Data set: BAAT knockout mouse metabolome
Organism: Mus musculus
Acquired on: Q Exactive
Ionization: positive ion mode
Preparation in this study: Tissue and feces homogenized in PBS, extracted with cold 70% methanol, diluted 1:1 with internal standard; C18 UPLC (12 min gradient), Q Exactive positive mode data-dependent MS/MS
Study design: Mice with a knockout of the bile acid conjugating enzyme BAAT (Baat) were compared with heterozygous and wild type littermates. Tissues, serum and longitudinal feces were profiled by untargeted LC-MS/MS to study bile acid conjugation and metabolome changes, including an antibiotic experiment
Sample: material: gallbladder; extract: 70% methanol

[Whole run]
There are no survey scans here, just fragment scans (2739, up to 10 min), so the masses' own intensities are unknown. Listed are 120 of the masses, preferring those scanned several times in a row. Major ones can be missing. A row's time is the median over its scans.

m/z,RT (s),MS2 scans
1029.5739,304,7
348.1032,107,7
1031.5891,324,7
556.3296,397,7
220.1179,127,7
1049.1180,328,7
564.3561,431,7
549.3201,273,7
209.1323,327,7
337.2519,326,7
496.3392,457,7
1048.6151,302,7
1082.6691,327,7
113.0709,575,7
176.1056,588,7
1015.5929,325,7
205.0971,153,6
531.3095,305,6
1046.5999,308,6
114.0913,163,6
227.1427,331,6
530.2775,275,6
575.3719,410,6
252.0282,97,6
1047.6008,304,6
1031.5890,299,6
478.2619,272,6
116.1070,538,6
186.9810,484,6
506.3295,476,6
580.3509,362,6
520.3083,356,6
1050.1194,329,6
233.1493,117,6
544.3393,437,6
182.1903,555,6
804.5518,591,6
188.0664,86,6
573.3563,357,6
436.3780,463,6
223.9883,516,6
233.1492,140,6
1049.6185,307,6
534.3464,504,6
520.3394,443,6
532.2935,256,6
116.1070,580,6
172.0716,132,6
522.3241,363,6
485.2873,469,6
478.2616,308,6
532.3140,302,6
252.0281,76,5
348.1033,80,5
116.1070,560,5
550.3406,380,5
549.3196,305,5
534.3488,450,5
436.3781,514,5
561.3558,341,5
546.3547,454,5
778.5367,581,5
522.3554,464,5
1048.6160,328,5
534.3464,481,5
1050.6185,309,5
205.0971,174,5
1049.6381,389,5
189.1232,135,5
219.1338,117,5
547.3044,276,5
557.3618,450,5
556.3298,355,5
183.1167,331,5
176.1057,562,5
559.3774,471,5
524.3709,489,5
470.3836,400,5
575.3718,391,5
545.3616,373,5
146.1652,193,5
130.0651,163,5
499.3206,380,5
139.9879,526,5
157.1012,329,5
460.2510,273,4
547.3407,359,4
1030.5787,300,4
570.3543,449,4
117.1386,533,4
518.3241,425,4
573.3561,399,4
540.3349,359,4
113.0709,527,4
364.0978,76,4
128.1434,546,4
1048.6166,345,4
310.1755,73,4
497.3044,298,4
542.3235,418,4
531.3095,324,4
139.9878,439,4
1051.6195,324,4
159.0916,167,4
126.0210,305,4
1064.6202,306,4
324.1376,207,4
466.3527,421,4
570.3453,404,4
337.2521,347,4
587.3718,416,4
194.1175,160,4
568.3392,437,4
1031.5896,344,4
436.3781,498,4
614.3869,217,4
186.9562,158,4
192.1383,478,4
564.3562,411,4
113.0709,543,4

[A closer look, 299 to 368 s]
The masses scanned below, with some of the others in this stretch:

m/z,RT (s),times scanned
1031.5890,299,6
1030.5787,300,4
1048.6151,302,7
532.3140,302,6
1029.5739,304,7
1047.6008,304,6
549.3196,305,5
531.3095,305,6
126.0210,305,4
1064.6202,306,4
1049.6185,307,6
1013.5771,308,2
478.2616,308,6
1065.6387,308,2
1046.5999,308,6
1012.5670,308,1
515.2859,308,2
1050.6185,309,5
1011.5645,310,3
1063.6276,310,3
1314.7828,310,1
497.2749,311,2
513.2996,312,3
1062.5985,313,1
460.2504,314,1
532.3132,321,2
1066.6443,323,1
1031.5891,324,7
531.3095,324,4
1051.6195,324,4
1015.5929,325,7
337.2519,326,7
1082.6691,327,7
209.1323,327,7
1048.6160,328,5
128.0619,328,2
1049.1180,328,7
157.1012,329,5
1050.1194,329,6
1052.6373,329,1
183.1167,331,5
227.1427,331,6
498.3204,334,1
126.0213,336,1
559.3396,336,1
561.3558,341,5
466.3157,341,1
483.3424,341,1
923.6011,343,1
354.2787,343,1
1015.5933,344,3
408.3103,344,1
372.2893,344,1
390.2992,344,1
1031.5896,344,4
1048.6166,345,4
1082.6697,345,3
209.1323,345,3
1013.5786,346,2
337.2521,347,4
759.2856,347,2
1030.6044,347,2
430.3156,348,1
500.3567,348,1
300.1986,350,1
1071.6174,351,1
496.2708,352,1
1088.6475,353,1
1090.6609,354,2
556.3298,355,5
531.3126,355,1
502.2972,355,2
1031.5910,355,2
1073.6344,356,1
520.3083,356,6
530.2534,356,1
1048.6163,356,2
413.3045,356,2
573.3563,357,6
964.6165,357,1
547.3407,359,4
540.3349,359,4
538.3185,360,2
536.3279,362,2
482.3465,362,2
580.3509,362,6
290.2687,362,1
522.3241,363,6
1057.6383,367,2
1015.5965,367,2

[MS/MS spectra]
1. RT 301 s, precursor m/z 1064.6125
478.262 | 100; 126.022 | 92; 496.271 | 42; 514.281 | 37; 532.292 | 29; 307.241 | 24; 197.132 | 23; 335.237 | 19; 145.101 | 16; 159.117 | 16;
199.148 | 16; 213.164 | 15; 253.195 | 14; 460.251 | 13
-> Fragments with one fitting formula: 159.117 C12H15+, 145.101 C11H13+.

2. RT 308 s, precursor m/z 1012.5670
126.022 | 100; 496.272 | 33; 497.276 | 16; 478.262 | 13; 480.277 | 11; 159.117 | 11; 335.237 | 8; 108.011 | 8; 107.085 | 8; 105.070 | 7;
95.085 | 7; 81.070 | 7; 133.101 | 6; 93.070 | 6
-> Fragments with one fitting formula: 159.117 C12H15+, 133.101 C10H13+, 107.085 C8H11+, 105.070 C8H9+, 95.085 C7H11+, 93.070 C7H9+, 81.070 C6H9+.

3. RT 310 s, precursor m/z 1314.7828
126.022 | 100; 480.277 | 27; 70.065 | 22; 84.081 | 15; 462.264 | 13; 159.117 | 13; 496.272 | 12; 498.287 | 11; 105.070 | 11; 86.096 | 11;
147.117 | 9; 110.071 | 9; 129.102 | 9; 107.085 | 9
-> Fragments with one fitting formula: 159.117 C12H15+, 147.117 C11H15+, 129.102 C6H13N2O+, 110.071 C5H8N3+, 107.085 C8H11+, 105.070 C8H9+, 86.096 C5H12N+, 84.081 C5H10N+, 70.065 C4H8N+. Possible markers: 70.065 (proline immonium).

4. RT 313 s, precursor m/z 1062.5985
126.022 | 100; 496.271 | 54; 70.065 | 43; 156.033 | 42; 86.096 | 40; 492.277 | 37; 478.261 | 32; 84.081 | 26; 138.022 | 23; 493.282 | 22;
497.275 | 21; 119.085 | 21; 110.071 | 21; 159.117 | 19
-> Fragments with one fitting formula: 159.117 C12H15+, 119.085 C9H11+, 110.071 C5H8N3+, 86.096 C5H12N+, 84.081 C5H10N+, 70.065 C4H8N+. Possible markers: 110.071 (histidine immonium), 86.096 (leucine or isoleucine immonium), 84.081 (lysine or pipecolate immonium).

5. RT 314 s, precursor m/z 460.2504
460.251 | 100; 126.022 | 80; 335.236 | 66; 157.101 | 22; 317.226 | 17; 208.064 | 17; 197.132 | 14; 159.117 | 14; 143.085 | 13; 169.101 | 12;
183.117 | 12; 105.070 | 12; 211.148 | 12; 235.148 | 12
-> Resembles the [M+H-2H2O]+ spectrum of (((7a,12b)-7,12-dihydroxy-24-oxocholan-24-yl)amino)ethanesulfonic acid (CC(CCC(=O)NCCS(=O)(=O)O)C1CCC2C3C(O)CC4CCCCC4(C)C3CC(O)C12C, m/z 464.2829); the precursor differs by -H4. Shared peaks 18, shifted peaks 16. Ion formula C26H38NO4S+. The formula is firmer than the structure.
Annotated peaks:
105.070 = C8H9+
126.022 = C2H8NO3S+
143.085 = C11H11+
157.101 = C12H13+
159.117 = C12H15+
169.101 = C13H13+
183.117 = C14H15+
197.132 = C15H17+
208.064 = C7H14NO4S+
211.148 = C16H19+
317.226 = C24H29+
335.236 = C24H31O+
460.251 = precursor

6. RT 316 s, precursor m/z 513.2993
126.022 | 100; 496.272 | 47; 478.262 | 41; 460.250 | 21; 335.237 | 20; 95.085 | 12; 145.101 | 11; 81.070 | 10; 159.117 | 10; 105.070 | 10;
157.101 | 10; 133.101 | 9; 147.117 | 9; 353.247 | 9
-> Level 3: related to the [M+NH4]+ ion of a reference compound, CC(CCC(=O)O)C1CCC2C3C(O)CC4CC(NCCS(=O)(=O)O)CCC4(C)C3CCC12C, with -H4 (-4.0313 Da). 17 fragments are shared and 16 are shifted. So [M+NH4]+ of C26H41NO6S. Treat the relationship as a lead only.
Annotated peaks:
81.070 = C6H9+
95.085 = C7H11+
105.070 = C8H9+
126.022 = C2H8NO3S+
133.101 = C10H13+
145.101 = C11H13+
147.117 = C11H15+
157.101 = C12H13+
159.117 = C12H15+
460.250 = C26H38NO4S+
478.262 = C26H40NO5S+
496.272 = C26H42NO6S+

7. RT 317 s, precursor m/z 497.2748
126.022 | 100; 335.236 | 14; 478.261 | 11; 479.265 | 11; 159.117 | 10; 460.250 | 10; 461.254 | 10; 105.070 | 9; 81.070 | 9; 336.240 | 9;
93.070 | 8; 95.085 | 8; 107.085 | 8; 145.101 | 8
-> Tentative composition C26H42NO6S+. What was isolated is the M+1 isotope of that ion.

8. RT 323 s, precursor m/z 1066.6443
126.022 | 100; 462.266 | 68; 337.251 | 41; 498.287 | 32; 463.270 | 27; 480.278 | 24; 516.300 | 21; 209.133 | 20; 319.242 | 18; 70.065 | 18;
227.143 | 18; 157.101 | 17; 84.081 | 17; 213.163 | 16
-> Fragments with one fitting formula: 157.101 C12H13+, 84.081 C5H10N+, 70.065 C4H8N+. Possible markers: 84.081 (lysine or pipecolate immonium), 70.065 (proline immonium).

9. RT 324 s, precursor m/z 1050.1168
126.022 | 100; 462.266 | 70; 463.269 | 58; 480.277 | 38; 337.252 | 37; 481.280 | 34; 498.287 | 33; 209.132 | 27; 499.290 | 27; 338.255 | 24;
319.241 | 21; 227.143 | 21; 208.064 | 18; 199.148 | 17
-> No confident match or formula.

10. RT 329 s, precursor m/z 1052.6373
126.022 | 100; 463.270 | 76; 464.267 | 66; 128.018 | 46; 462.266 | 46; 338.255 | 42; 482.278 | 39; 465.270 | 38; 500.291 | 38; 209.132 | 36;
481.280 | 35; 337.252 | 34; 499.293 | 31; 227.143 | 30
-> No confident match or formula.

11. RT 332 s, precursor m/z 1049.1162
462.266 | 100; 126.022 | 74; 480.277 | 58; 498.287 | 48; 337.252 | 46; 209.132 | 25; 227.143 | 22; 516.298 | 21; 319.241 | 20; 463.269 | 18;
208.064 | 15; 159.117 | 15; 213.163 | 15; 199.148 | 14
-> Fragments with one fitting formula: 159.117 C12H15+.

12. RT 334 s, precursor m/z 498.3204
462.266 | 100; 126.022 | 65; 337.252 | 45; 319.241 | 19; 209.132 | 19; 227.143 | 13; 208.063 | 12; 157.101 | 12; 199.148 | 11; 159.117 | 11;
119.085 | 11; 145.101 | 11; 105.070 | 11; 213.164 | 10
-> Composition C23H49NO8P+; not identified further. Another ion of the same compound would help confirm this.
Annotated peaks:
105.070 = C8H9+
119.085 = C9H11+
145.101 = C11H13+
157.101 = C12H13+
159.117 = C12H15+
199.148 = C15H19+
209.132 = C16H17+
213.164 = C16H21+
227.143 = C16H19O+

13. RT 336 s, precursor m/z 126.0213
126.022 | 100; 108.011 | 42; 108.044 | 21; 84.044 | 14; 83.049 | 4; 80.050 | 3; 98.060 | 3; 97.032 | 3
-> Composition C2H8NO3S+; not identified further. May be an in-source fragment.
Annotated peaks:
108.011 = C2H6NO2S+
126.022 = precursor

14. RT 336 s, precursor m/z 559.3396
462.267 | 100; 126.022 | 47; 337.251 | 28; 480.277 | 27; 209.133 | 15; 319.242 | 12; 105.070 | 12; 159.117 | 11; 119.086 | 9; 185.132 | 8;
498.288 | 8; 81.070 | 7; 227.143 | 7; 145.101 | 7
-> Level 3: related to the [M+NH4]+ ion of Taurocholic acid, CC(CCC(=O)NCCS(=O)(=O)O)C1CCC2C3C(O)CC4CC(O)CCC4(C)C3CC(O)C12C, with +C2H2 (+26.0157 Da). 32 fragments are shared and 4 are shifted. Likely C28H47NO7S, observed as [M+NH4]+. Most simply C2H2 more (two carbons and a double bond), position undetermined. The scaffold is a hypothesis.
Annotated peaks:
81.070 = C6H9+
105.070 = C8H9+
119.086 = C9H11+
126.022 = C2H8NO3S+
145.101 = C11H13+
159.117 = C12H15+
185.132 = C14H17+
209.133 = C16H17+
227.143 = C16H19O+
319.242 = C16H35N2O2S+
337.251 = C16H37N2O3S+
462.267 = C26H40NO4S+
480.277 = C26H42NO5S+
498.288 = C26H44NO6S+

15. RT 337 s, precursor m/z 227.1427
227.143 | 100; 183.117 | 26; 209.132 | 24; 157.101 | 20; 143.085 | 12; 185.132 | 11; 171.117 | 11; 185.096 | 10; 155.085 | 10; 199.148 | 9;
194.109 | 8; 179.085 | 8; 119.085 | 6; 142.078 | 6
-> Level 3: related to the [M+H-H2O]+ ion of Dehydrocostus lactone, C=C1C(=O)OC2C1CCC(=C)C1CCC(=C)C12, with +CH2 (+14.0157 Da). 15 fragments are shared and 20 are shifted. Ion formula C16H19O+. Reads as one more CH2 (methylated form or homolog). The scaffold is a hypothesis.
Annotated peaks:
119.085 = C9H11+
142.078 = C11H10+•
143.085 = C11H11+
155.085 = C12H11+
157.101 = C12H13+
171.117 = C13H15+
179.085 = C14H11+
183.117 = C14H15+
185.096 = C13H13O+
185.132 = C14H17+
194.109 = C15H14+•
199.148 = C15H19+
209.132 = C16H17+
227.143 = precursor

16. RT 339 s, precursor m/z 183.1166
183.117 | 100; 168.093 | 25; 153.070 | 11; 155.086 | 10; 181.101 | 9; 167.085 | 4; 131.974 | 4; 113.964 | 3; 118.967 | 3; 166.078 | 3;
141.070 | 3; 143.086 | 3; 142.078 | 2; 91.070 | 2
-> Composition C14H15+; not identified further.
Annotated peaks:
141.070 = C11H9+
143.086 = C11H11+
153.070 = C12H9+
155.086 = C12H11+
167.085 = C13H11+
168.093 = C13H12+•
183.117 = precursor

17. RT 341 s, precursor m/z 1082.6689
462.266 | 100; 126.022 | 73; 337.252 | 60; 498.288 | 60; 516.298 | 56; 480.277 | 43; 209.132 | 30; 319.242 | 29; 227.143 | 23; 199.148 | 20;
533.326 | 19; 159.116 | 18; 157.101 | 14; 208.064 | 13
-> Fragments with one fitting formula: 159.116 C12H15+, 157.101 C12H13+.

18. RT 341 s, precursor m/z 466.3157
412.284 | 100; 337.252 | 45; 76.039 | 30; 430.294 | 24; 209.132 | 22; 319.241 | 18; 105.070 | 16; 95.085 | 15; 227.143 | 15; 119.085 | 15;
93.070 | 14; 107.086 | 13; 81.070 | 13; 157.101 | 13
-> Neutral formula C26H43NO6 ([M+H]+); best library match glycocholic acid, SMILES OC1CC2CC(O)CCC2(C)C2CC(O)C3(C)C(C(C)CCC(=O)NCC(=O)O)CCC3C12. Class: Steroids and steroid derivatives.
Annotated peaks:
76.039 = C2H6NO2+
81.070 = C6H9+
93.070 = C7H9+
95.085 = C7H11+
105.070 = C8H9+
107.086 = C8H11+
119.085 = C9H11+
157.101 = C12H13+
209.132 = C16H17+
227.143 = C16H19O+
319.241 = C24H31+
337.252 = C24H33O+
412.284 = C26H38NO3+
430.294 = C26H40NO4+

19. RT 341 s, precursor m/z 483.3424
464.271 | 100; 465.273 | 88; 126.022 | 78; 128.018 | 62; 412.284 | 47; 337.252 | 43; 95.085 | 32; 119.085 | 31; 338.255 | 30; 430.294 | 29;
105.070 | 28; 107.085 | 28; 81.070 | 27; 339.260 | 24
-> Appears at about the same time as scan 18, and together they fit one molecule, C26H43NO6, as [M+H]+ there and [M+NH4]+ here. So this ion is probably C26H47N2O6+.
Annotated peaks:
81.070 = C6H9+
95.085 = C7H11+
105.070 = C8H9+
107.085 = C8H11+
119.085 = C9H11+
337.252 = C24H33O+
338.255 = C19H34N2O3+•
412.284 = C26H38NO3+
430.294 = C26H40NO4+

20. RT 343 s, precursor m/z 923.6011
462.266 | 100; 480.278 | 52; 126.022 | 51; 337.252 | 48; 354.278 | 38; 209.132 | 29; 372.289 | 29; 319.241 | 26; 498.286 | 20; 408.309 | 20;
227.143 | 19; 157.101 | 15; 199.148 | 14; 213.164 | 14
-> Fragments with one fitting formula: 157.101 C12H13+.

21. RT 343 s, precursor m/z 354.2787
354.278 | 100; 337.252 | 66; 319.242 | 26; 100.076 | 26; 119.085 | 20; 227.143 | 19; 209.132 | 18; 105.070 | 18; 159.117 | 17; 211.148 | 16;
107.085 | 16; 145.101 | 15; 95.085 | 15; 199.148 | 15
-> Composition C24H36NO+; not identified further.
Annotated peaks:
95.085 = C7H11+
100.076 = C5H10NO+
105.070 = C8H9+
107.085 = C8H11+
119.085 = C9H11+
145.101 = C11H13+
159.117 = C12H15+
199.148 = C15H19+
209.132 = C16H17+
211.148 = C16H19+
227.143 = C16H19O+
319.242 = C24H31+
337.252 = C24H33O+
354.278 = precursor

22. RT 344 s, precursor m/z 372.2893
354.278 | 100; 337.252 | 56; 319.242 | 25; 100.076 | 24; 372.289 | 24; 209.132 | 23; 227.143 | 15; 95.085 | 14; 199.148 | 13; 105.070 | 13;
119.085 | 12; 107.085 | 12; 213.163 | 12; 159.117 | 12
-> Composition C24H38NO2+; not identified further.
Annotated peaks:
95.085 = C7H11+
100.076 = C5H10NO+
105.070 = C8H9+
107.085 = C8H11+
119.085 = C9H11+
159.117 = C12H15+
199.148 = C15H19+
213.163 = C16H21+
227.143 = C16H19O+
319.242 = C24H31+
337.252 = C24H33O+
354.278 = C24H36NO+
372.289 = precursor

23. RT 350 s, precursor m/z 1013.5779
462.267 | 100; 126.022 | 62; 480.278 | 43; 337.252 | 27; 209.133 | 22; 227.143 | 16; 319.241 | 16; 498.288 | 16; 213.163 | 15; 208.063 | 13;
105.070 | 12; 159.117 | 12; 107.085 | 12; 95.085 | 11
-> Composition C52H89N2O13S2+; not identified further. Another ion of the same compound would help confirm this.
Annotated peaks:
95.085 = C7H11+
105.070 = C8H9+
107.085 = C8H11+
126.022 = C2H8NO3S+
159.117 = C12H15+
208.063 = C7H14NO4S+
209.133 = C16H17+
213.163 = C16H21+
227.143 = C16H19O+
462.267 = C26H40NO4S+
480.278 = C26H42NO5S+
498.288 = C26H44NO6S+

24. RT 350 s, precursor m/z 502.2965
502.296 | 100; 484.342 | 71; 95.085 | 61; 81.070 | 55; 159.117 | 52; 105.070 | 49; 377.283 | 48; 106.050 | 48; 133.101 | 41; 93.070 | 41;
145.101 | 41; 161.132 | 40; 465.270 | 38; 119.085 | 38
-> Tentative composition C29H44NO4S+. May be an in-source fragment.
Annotated peaks:
81.070 = C6H9+
93.070 = C7H9+
95.085 = C7H11+
105.070 = C8H9+
106.050 = C3H8NO3+
119.085 = C9H11+
133.101 = C10H13+
145.101 = C11H13+
159.117 = C12H15+
161.132 = C12H17+
377.283 = C27H37O+
465.270 = C29H39NO2S+•
502.296 = precursor

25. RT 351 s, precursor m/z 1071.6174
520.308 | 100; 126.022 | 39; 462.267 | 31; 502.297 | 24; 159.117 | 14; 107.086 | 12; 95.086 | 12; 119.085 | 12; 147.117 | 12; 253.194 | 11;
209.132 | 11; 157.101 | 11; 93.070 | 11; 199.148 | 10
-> Fragments with one fitting formula: 159.117 C12H15+, 157.101 C12H13+, 147.117 C11H15+, 119.085 C9H11+, 107.086 C8H11+, 95.086 C7H11+, 93.070 C7H9+.

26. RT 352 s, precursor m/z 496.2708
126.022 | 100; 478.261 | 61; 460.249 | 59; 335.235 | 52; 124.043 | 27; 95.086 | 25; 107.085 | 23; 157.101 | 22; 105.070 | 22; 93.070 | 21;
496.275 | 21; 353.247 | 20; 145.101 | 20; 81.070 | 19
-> C26H42NO6S+; most likely C26H41NO6S as [M+H]+. No structure assigned. Class: Steroids and steroid derivatives.
Annotated peaks:
81.070 = C6H9+
93.070 = C7H9+
95.086 = C7H11+
105.070 = C8H9+
107.085 = C8H11+
124.043 = C3H10NO2S+
126.022 = C2H8NO3S+
145.101 = C11H13+
157.101 = C12H13+
335.235 = C24H31O+
353.247 = C24H33O2+
478.261 = C26H40NO5S+
496.275 = precursor

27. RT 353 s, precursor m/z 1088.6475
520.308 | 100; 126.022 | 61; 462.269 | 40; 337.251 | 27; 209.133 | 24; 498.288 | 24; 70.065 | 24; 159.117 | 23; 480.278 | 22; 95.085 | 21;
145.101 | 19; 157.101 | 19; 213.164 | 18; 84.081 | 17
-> Fragments with one fitting formula: 159.117 C12H15+, 157.101 C12H13+, 145.101 C11H13+, 95.085 C7H11+, 84.081 C5H10N+, 70.065 C4H8N+. Possible markers: 84.081 (lysine or pipecolate immonium), 70.065 (proline immonium).

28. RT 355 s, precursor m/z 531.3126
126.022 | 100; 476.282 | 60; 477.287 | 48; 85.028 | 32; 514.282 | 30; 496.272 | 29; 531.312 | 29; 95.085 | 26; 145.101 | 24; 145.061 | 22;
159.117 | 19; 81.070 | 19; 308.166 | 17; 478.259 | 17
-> Fragments with one fitting formula: 159.117 C12H15+, 145.101 C11H13+, 145.061 C5H9N2O3+, 95.085 C7H11+, 85.028 C4H5O2+, 81.070 C6H9+.

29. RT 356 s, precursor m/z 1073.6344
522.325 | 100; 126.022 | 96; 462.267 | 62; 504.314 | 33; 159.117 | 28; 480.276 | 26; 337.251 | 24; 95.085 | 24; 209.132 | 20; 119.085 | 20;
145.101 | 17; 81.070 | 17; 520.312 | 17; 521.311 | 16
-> Fragments with one fitting formula: 159.117 C12H15+, 145.101 C11H13+, 119.085 C9H11+, 95.085 C7H11+, 81.070 C6H9+.

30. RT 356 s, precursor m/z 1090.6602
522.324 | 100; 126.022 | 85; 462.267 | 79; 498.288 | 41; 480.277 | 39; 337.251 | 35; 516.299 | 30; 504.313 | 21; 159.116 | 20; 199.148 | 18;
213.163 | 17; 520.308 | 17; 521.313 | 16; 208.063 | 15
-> Fragments with one fitting formula: 159.116 C12H15+.

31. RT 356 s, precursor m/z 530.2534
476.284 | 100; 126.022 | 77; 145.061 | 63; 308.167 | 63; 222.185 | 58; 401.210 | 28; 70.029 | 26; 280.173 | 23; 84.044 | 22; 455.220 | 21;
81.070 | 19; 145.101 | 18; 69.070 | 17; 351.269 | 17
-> Losses from the precursor: C5H7NO3 to 401.210. Fragments with one fitting formula: 145.101 C11H13+, 145.061 C5H9N2O3+, 84.044 C4H6NO+, 81.070 C6H9+, 70.029 C3H4NO+, 69.070 C5H9+. Possible markers: 84.044 (glutamate or glutamine fragment).

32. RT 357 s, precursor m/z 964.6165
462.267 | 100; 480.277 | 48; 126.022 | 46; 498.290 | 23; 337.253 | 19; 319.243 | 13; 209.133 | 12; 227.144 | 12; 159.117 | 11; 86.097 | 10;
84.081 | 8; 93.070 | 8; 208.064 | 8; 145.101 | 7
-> Fragments with one fitting formula: 159.117 C12H15+, 145.101 C11H13+, 93.070 C7H9+, 86.097 C5H12N+, 84.081 C5H10N+.

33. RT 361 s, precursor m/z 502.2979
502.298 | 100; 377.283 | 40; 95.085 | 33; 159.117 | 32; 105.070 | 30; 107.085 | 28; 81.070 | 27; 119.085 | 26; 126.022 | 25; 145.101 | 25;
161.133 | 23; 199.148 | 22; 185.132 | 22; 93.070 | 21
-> Composition C29H44NO4S+; not identified further. May be an in-source fragment.
Annotated peaks:
81.070 = C6H9+
93.070 = C7H9+
95.085 = C7H11+
105.070 = C8H9+
107.085 = C8H11+
119.085 = C9H11+
126.022 = C2H8NO3S+
145.101 = C11H13+
159.117 = C12H15+
161.133 = C12H17+
185.132 = C14H17+
199.148 = C15H19+
377.283 = C27H37O+
502.298 = precursor

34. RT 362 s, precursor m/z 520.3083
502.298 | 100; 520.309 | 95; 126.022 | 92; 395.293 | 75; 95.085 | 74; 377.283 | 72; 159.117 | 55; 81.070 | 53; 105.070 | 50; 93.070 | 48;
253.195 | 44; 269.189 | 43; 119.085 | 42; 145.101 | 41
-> Composition C29H46NO5S+; not identified further. Another ion of the same compound would help confirm this.
Annotated peaks:
81.070 = C6H9+
93.070 = C7H9+
95.085 = C7H11+
105.070 = C8H9+
119.085 = C9H11+
126.022 = C2H8NO3S+
145.101 = C11H13+
159.117 = C12H15+
253.195 = C19H25+
269.189 = C19H25O+
377.283 = C27H37O+
395.293 = C27H39O2+
502.298 = C29H44NO4S+
520.309 = precursor

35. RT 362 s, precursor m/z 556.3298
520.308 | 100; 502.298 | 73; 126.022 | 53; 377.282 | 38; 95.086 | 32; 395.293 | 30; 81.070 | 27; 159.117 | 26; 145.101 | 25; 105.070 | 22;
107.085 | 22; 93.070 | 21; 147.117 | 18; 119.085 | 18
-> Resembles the [M+H]+ spectrum of Taurodeoxycholic acid (CC(CCC(=O)NCCS(=O)(=O)O)C1CCC2C3CCC4CC(O)CCC4(C)C3CC(O)C12C, m/z 500.3040); the precursor differs by +C3H4O. (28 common, 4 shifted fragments) Formula C29H49NO7S, [M+H]+. The link is tentative.
Annotated peaks:
81.070 = C6H9+
93.070 = C7H9+
95.086 = C7H11+
105.070 = C8H9+
107.085 = C8H11+
119.085 = C9H11+
126.022 = C2H8NO3S+
145.101 = C11H13+
147.117 = C11H15+
159.117 = C12H15+
377.282 = C27H37O+
395.293 = C27H39O2+
520.308 = C29H46NO5S+

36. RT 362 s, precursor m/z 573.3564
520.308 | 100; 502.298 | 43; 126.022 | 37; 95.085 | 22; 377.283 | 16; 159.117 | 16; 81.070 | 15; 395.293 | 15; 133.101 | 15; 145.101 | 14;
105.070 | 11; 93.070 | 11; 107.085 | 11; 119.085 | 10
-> Comes out with scan 35, and the two masses fit one molecule, C29H49NO7S, as [M+H]+ there and [M+NH4]+ here. That would make the ion C29H53N2O7S+.
Annotated peaks:
81.070 = C6H9+
93.070 = C7H9+
95.085 = C7H11+
105.070 = C8H9+
107.085 = C8H11+
119.085 = C9H11+
126.022 = C2H8NO3S+
133.101 = C10H13+
145.101 = C11H13+
159.117 = C12H15+
502.298 = C29H44NO4S+
520.308 = C29H46NO5S+

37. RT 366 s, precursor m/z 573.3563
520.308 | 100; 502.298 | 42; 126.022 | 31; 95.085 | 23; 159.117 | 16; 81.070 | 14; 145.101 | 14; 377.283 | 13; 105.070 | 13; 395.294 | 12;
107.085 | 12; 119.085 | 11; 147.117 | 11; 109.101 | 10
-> Elutes with scan 35, and the two masses fit one molecule, C29H49NO7S, as [M+H]+ there and [M+NH4]+ here. So this ion is probably C29H53N2O7S+.
Annotated peaks:
81.070 = C6H9+
95.085 = C7H11+
105.070 = C8H9+
107.085 = C8H11+
109.101 = C8H13+
119.085 = C9H11+
126.022 = C2H8NO3S+
145.101 = C11H13+
147.117 = C11H15+
159.117 = C12H15+
520.308 = C29H46NO5S+

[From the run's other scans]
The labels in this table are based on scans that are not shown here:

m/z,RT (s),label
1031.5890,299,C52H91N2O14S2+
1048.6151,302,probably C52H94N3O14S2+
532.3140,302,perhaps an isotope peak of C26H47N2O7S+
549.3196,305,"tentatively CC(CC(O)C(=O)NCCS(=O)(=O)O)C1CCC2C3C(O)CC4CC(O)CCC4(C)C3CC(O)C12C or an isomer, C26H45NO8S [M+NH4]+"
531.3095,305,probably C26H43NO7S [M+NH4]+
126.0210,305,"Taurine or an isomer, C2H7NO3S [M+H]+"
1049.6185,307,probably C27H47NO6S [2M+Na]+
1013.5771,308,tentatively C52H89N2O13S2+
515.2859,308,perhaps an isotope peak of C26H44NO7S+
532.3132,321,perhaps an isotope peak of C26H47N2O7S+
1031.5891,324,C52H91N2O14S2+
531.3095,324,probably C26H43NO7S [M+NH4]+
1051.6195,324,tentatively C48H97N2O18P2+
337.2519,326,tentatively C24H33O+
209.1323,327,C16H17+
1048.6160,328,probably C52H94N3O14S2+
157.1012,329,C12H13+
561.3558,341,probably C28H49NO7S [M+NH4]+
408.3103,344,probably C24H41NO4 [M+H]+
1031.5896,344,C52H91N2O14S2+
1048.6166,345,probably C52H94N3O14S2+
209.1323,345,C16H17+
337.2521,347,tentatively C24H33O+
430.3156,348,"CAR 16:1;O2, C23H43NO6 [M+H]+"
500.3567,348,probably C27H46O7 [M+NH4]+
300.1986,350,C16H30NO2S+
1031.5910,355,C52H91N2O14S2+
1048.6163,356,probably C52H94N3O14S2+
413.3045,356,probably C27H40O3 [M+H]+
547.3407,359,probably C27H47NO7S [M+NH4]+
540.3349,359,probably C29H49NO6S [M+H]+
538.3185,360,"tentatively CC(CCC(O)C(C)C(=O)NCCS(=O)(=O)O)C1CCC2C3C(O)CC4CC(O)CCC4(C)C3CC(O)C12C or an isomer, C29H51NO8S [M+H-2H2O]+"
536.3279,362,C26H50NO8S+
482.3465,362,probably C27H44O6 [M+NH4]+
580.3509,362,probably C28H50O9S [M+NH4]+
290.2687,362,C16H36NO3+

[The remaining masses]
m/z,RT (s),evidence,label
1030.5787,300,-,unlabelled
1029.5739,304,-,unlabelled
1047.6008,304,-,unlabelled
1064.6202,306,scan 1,unlabelled
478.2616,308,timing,probably [M+H-H2O]+ of the molecule that gives 513.2996 (C26H41NO6S)
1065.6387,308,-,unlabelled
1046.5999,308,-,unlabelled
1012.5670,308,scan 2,unlabelled
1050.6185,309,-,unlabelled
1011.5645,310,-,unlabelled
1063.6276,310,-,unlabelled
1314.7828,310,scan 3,unlabelled
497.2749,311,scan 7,perhaps an isotope peak of C26H42NO6S+
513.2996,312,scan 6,probably C26H41NO6S [M+NH4]+
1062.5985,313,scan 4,unlabelled
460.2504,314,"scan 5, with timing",probably [M+H-2H2O]+ of the molecule that gives 513.2996 (C26H41NO6S)
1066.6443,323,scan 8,unlabelled
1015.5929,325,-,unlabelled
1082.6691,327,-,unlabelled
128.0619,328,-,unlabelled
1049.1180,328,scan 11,unlabelled
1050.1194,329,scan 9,unlabelled
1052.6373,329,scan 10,unlabelled
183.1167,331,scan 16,C14H15+
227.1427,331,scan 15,C16H19O+
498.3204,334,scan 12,probably C23H49NO8P+
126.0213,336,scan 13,C2H8NO3S+
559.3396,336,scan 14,probably C28H47NO7S [M+NH4]+
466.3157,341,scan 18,"putatively glycocholic acid, C26H43NO6 [M+H]+"
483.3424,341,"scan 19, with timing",probably [M+NH4]+ of the molecule that gives 466.3157 (putatively glycocholic acid)
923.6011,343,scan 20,unlabelled
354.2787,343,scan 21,C24H36NO+
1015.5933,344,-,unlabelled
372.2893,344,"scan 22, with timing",probably [M+H-2H2O]+ of the molecule that gives 408.3103 (C24H41NO4)
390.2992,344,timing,probably [M+H-H2O]+ of the molecule that gives 408.3103 (C24H41NO4)
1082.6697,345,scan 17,unlabelled
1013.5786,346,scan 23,probably C52H89N2O13S2+
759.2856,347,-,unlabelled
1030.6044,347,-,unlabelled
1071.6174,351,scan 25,unlabelled
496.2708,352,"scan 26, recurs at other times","probably C26H41NO6S [M+H]+ (perhaps background, or a peak's tail)"
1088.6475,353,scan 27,unlabelled
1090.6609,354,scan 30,unlabelled
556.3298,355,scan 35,probably C29H49NO7S [M+H]+
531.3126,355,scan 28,unlabelled
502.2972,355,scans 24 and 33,tentatively C29H44NO4S+
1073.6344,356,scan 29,unlabelled
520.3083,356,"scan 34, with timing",probably [M+H-2H2O]+ of the molecule that gives 556.3298 (C29H49NO7S)
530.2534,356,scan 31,unlabelled
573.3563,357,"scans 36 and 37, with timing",probably [M+NH4]+ of the molecule that gives 556.3298 (C29H49NO7S)
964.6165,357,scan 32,unlabelled
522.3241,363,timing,probably [M+H-H2O]+ of the molecule that gives 540.3349 (C29H49NO6S)
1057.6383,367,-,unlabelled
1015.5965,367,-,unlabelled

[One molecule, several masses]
- At 312 s, 3 masses probably come from one molecule, C26H41NO6S: 513.2996 [M+NH4]+, 478.2616 [M+H-H2O]+ and 460.2504 [M+H-2H2O]+.
- At 341 s, 2 masses probably come from one molecule, putatively glycocholic acid (C26H43NO6): 466.3157 [M+H]+ and 483.3424 [M+NH4]+.
- At 344 s, 3 masses probably come from one molecule, C24H41NO4: 408.3103 [M+H]+, 390.2992 [M+H-H2O]+ and 372.2893 [M+H-2H2O]+.
- At 355 s, 3 masses probably come from one molecule, C29H49NO7S: 556.3298 [M+H]+, 573.3563 [M+NH4]+ and 520.3083 [M+H-2H2O]+.
- At 359 s, 2 masses probably come from one molecule, C29H49NO6S: 540.3349 [M+H]+ and 522.3241 [M+H-H2O]+.